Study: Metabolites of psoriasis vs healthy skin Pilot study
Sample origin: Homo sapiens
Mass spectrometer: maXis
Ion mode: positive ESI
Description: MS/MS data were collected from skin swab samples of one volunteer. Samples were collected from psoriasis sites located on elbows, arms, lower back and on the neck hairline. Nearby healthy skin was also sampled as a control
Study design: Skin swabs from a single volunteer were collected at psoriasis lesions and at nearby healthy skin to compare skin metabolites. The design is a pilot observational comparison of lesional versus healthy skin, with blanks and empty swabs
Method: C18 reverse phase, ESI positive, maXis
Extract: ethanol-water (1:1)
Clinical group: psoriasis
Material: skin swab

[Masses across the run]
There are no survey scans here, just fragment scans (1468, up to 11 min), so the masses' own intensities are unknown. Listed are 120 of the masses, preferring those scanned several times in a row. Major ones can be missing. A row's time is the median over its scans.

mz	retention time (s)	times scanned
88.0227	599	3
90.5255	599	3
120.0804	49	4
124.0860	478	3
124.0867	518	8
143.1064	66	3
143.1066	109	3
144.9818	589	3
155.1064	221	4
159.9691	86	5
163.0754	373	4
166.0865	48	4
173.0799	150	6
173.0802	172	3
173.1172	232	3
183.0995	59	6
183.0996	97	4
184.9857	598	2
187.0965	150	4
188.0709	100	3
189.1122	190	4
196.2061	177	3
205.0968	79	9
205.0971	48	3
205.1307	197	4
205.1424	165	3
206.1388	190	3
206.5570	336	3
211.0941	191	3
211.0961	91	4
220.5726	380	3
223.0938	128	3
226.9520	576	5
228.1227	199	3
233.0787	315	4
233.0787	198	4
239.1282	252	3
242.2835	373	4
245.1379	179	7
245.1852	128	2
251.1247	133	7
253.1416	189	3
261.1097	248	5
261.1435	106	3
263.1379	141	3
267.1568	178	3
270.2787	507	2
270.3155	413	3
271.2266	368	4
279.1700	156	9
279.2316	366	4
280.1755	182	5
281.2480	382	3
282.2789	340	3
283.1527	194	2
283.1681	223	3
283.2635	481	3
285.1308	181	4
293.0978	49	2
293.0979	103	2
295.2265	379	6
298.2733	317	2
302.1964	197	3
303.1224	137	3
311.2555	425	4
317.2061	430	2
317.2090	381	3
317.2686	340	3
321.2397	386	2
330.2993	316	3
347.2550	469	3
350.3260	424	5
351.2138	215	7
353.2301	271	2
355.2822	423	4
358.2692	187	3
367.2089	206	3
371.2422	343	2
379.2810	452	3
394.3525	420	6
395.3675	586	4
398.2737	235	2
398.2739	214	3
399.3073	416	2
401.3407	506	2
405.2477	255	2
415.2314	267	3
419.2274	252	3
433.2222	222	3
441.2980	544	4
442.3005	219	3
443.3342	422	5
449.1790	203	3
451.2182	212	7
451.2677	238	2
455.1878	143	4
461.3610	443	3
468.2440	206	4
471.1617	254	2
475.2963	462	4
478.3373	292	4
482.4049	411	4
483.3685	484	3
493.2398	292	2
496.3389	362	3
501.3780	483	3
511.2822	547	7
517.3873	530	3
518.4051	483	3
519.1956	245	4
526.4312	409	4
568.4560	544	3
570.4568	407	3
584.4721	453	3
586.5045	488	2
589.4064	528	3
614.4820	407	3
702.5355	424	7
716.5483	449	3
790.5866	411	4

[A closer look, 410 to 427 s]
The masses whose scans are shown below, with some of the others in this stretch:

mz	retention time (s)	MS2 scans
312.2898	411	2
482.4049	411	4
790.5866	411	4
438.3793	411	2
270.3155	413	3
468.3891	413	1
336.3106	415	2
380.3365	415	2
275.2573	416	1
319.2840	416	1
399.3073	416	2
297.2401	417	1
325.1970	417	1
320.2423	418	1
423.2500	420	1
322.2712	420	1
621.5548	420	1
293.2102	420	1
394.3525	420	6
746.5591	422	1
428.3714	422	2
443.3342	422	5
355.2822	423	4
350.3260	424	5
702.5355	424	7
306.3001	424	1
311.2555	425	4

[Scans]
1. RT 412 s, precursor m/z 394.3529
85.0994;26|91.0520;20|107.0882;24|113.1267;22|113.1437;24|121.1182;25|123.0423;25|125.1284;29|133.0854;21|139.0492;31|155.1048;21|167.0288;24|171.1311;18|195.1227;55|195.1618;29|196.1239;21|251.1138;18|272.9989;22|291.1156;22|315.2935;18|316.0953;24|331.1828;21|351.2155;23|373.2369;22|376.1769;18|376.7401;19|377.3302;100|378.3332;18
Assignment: Tentative composition C21H48NO5+. A better scan would help confirm this. Much of the strong signal is not assigned to this ion.

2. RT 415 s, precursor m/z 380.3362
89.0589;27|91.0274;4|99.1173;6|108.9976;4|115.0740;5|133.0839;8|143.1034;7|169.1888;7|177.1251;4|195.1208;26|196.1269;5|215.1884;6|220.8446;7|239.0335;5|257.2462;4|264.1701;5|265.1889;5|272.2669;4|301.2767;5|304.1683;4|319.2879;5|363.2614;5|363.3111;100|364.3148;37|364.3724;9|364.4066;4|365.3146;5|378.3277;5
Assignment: Tentatively 3,6,9,12-Tetraoxatetracosan-1-ol, CCCCCCCCCCCCOCCOCCOCCOCCO or a related isomer (C20H42O5, [M+NH4]+). A better scan would help confirm this. Confidence 0.63.
Peak assignments: 99.1173 C7H15+; 363.3111 C20H43O5+

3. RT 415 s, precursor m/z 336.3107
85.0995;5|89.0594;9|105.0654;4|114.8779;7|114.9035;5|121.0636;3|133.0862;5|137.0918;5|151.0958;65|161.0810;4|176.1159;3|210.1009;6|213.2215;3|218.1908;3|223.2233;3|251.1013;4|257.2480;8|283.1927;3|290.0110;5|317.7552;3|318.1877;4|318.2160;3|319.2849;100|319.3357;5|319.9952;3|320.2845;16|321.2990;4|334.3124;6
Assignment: Tentatively Triethylene Glycol Monododecyl Ether, CCCCCCCCCCCCOCCOCCOCCO or a related isomer (C18H38O4, [M+NH4]+). A better scan would help confirm this. Confidence 0.69.
Chance of each structure for C18H38O4 [M+NH4]+: Triethylene Glycol Monododecyl Ether, CCCCCCCCCCCCOCCOCCOCCO 0.27; other 0.73
Peak assignments: 151.0958 C6H15O4+; 257.2480 C16H33O2+; 319.2849 C18H39O4+

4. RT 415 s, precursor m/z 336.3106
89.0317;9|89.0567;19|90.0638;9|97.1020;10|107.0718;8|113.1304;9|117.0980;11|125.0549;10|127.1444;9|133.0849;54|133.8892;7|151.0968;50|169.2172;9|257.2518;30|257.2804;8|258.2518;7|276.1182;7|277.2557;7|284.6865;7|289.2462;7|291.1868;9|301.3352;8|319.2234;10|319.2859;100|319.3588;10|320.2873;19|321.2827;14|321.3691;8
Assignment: Tentative composition C18H42NO4+.

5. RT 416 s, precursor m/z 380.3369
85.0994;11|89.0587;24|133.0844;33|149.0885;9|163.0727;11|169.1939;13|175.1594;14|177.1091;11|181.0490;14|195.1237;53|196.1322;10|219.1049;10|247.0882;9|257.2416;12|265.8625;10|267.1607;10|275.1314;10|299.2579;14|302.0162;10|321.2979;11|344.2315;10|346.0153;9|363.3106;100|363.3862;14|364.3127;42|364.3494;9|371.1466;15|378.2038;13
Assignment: Tentatively 3,6,9,12-Tetraoxatetracosan-1-ol, CCCCCCCCCCCCOCCOCCOCCOCCO or a related isomer (C20H42O5, [M+NH4]+).

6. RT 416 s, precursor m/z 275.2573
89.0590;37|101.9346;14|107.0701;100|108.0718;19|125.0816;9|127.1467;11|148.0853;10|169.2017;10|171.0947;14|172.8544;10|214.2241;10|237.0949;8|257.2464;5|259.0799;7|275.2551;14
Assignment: Tentatively 2-(2-dodecoxyethoxy)ethanol, CCCCCCCCCCCCOCCOCCO or a related isomer (C16H34O3, [M+H]+). A better scan would help confirm this. Confidence 0.63.
Peak assignments: 107.0701 C4H11O3+; 257.2464 C16H33O2+; 275.2551 C16H35O3+ (precursor)

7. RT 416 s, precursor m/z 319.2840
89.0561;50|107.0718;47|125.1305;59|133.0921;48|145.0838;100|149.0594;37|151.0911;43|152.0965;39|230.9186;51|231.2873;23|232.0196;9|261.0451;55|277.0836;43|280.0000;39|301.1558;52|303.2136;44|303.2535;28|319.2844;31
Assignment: Appears at about the same time as scan 3, and the two masses fit one molecule, C18H38O4, as [M+NH4]+ there and [M+H]+ here. So this ion is probably C18H39O4+.

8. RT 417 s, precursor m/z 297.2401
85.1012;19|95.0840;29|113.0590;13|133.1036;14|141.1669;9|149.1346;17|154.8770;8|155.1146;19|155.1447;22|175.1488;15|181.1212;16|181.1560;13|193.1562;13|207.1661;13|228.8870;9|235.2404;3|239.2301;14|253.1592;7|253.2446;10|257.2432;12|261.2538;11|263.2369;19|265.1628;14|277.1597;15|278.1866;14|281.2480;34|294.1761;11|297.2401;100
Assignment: Appears at about the same time as scan 6, and together they fit one molecule, C16H34O3, as [M+H]+ there and [M+Na]+ here. The ion is then C16H34NaO3+.

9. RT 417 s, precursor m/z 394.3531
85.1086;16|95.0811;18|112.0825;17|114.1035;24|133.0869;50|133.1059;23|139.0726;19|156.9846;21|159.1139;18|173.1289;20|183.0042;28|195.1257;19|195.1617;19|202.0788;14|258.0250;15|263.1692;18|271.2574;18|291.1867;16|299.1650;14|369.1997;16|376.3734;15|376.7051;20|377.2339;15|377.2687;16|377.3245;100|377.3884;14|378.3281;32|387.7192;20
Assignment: Tentative composition C21H48NO5+. A better scan would help confirm this. Much of the strong signal is not assigned to this ion.

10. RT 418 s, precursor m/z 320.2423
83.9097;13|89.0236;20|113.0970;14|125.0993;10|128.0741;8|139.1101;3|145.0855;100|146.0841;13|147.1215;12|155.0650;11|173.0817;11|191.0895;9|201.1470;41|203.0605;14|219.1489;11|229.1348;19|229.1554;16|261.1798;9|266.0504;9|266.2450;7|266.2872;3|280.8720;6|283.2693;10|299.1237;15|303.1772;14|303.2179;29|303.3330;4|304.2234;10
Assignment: Tentative composition C16H34NO5+. A better scan would help confirm this.

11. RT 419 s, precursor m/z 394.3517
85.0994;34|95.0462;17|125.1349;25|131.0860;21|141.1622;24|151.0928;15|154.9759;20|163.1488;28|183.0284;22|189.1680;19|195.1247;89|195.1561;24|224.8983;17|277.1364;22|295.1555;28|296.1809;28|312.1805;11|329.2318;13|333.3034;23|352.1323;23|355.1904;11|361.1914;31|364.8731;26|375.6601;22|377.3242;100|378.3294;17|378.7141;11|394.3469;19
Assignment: Tentative composition C21H48NO5+. A better scan would help confirm this. Much of the strong signal is not assigned to this ion.

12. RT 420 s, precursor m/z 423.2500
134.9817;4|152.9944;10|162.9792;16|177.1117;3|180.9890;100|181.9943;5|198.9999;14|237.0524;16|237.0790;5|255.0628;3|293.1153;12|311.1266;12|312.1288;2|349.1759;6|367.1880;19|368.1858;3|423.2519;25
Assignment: Likely dibutyl 2-dibutoxyphosphorylbutanedioate, CCCCOC(=O)CC(C(=O)OCCCC)P(=O)(OCCCC)OCCCC (C20H39O7P, [M+H]+). Confidence 0.75.
Chance of each structure for C20H39O7P [M+H]+: dibutyl 2-dibutoxyphosphorylbutanedioate, CCCCOC(=O)CC(C(=O)OCCCC)P(=O)(OCCCC)OCCCC 0.75; other 0.25
Peak assignments: 152.9944 C3H6O5P+; 162.9792 C4H4O5P+; 180.9890 C4H6O6P+; 198.9999 C4H8O7P+; 237.0524 C8H14O6P+; 293.1153 C12H22O6P+; 311.1266 C12H24O7P+; 349.1759 C16H30O6P+; 367.1880 C16H32O7P+; 423.2519 C20H40O7P+ (precursor)

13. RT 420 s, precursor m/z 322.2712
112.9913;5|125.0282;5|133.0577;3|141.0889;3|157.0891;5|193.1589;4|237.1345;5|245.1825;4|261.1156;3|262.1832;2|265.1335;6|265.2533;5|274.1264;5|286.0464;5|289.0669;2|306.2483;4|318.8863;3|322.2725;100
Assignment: The ion is C18H37NNaO2+. Another ion of the same compound would help confirm this.

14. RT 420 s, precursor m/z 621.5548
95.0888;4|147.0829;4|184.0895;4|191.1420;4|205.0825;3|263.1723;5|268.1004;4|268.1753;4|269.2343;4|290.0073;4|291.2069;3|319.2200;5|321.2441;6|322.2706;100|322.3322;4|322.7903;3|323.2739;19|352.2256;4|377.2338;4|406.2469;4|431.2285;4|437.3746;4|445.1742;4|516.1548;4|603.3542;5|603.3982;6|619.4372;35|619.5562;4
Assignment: Tentative composition C36H74N2NaO4+. Confidence 0.58.
Peak assignments: 322.2706 C18H37NNaO2+

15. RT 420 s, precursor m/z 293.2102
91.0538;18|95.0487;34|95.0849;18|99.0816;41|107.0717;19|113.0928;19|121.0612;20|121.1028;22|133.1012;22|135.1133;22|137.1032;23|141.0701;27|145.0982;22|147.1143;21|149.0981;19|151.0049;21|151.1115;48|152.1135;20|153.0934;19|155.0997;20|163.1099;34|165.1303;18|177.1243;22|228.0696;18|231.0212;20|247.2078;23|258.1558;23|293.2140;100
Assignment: Low-mass fragments fit 151.1115 C10H15O+, 133.1012 C10H13+, 95.0849 C7H11+, 91.0538 C7H7+. Commonly read as 91.0538 (benzyl or tropylium), though other structures fit. Formula: undetermined. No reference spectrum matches.

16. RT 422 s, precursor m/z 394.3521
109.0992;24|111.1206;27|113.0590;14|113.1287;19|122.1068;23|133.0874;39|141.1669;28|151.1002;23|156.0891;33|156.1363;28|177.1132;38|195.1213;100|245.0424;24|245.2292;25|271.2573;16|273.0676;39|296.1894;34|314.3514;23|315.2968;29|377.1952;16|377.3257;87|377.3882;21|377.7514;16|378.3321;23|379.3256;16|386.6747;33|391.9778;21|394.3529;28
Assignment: Tentative composition C21H48NO5+. A better scan would help confirm this.

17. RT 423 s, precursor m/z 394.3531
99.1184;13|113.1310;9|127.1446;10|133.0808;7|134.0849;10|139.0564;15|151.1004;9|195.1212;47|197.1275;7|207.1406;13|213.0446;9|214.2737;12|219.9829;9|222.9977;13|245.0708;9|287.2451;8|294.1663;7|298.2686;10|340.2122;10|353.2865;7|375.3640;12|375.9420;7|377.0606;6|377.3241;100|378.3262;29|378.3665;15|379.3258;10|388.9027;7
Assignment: Tentative composition C21H48NO5+.

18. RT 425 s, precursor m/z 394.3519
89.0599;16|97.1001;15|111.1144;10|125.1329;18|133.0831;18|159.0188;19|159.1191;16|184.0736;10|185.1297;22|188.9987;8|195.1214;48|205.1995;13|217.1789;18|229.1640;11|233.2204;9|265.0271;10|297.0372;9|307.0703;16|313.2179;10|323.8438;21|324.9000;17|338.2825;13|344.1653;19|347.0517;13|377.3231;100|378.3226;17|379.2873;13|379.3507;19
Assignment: Tentative composition C21H48NO5+. A better scan would help confirm this.

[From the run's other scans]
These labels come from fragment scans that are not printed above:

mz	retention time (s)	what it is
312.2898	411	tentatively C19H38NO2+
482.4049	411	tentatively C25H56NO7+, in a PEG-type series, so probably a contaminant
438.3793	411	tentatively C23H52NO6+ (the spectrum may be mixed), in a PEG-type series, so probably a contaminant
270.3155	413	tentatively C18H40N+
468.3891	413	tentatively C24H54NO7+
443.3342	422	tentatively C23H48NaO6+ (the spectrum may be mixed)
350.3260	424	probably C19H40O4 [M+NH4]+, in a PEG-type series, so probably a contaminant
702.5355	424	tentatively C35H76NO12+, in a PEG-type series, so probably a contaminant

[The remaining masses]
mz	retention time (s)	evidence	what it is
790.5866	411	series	likely an ethoxylated polymer, in a series 44.026 Da apart in neutral mass
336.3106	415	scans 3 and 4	tentatively Triethylene Glycol Monododecyl Ether or an isomer, C18H38O4 [M+NH4]+, usually a lab contaminant
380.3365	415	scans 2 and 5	tentatively 3,6,9,12-Tetraoxatetracosan-1-ol or an isomer, C20H42O5 [M+NH4]+, usually a lab contaminant
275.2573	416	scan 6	tentatively 2-(2-dodecoxyethoxy)ethanol or an isomer, C16H34O3 [M+H]+, usually a lab contaminant
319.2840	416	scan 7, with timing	probably [M+H]+ of the molecule that gives 336.3106 (tentatively Triethylene Glycol Monododecyl Ether or an isomer), usually a lab contaminant
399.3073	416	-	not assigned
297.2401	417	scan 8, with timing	probably [M+Na]+ of the molecule that gives 275.2573 (tentatively 2-(2-dodecoxyethoxy)ethanol or an isomer), usually a lab contaminant
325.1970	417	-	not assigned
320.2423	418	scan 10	tentatively C16H34NO5+
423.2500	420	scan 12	likely dibutyl 2-dibutoxyphosphorylbutanedioate, C20H39O7P [M+H]+, usually a lab contaminant
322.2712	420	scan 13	probably C18H37NNaO2+
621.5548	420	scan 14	tentatively C36H74N2NaO4+
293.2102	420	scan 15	not assigned
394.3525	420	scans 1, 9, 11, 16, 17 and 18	tentatively C21H48NO5+ (the spectrum may be mixed), in a PEG-type series, so probably a contaminant
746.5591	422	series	likely an ethoxylated polymer, in a series 44.026 Da apart in neutral mass
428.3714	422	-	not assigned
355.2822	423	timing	probably [M+Na]+ of the molecule that gives 350.3260 (C19H40O4), in a PEG-type series, so probably a contaminant
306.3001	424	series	likely an ethoxylated polymer, in a series 44.026 Da apart in neutral mass
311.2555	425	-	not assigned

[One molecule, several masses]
- At 415 s, 2 masses probably come from one molecule, tentatively Triethylene Glycol Monododecyl Ether or an isomer (C18H38O4), usually a lab contaminant: 336.3106 [M+NH4]+ and 319.2840 [M+H]+.
- At 416 s, 2 masses probably come from one molecule, tentatively 2-(2-dodecoxyethoxy)ethanol or an isomer (C16H34O3), usually a lab contaminant: 275.2573 [M+H]+ and 297.2401 [M+Na]+.
- At 424 s, 2 masses probably come from one molecule, C19H40O4, in a PEG-type series, so probably a contaminant: 350.3260 [M+NH4]+ and 355.2822 [M+Na]+.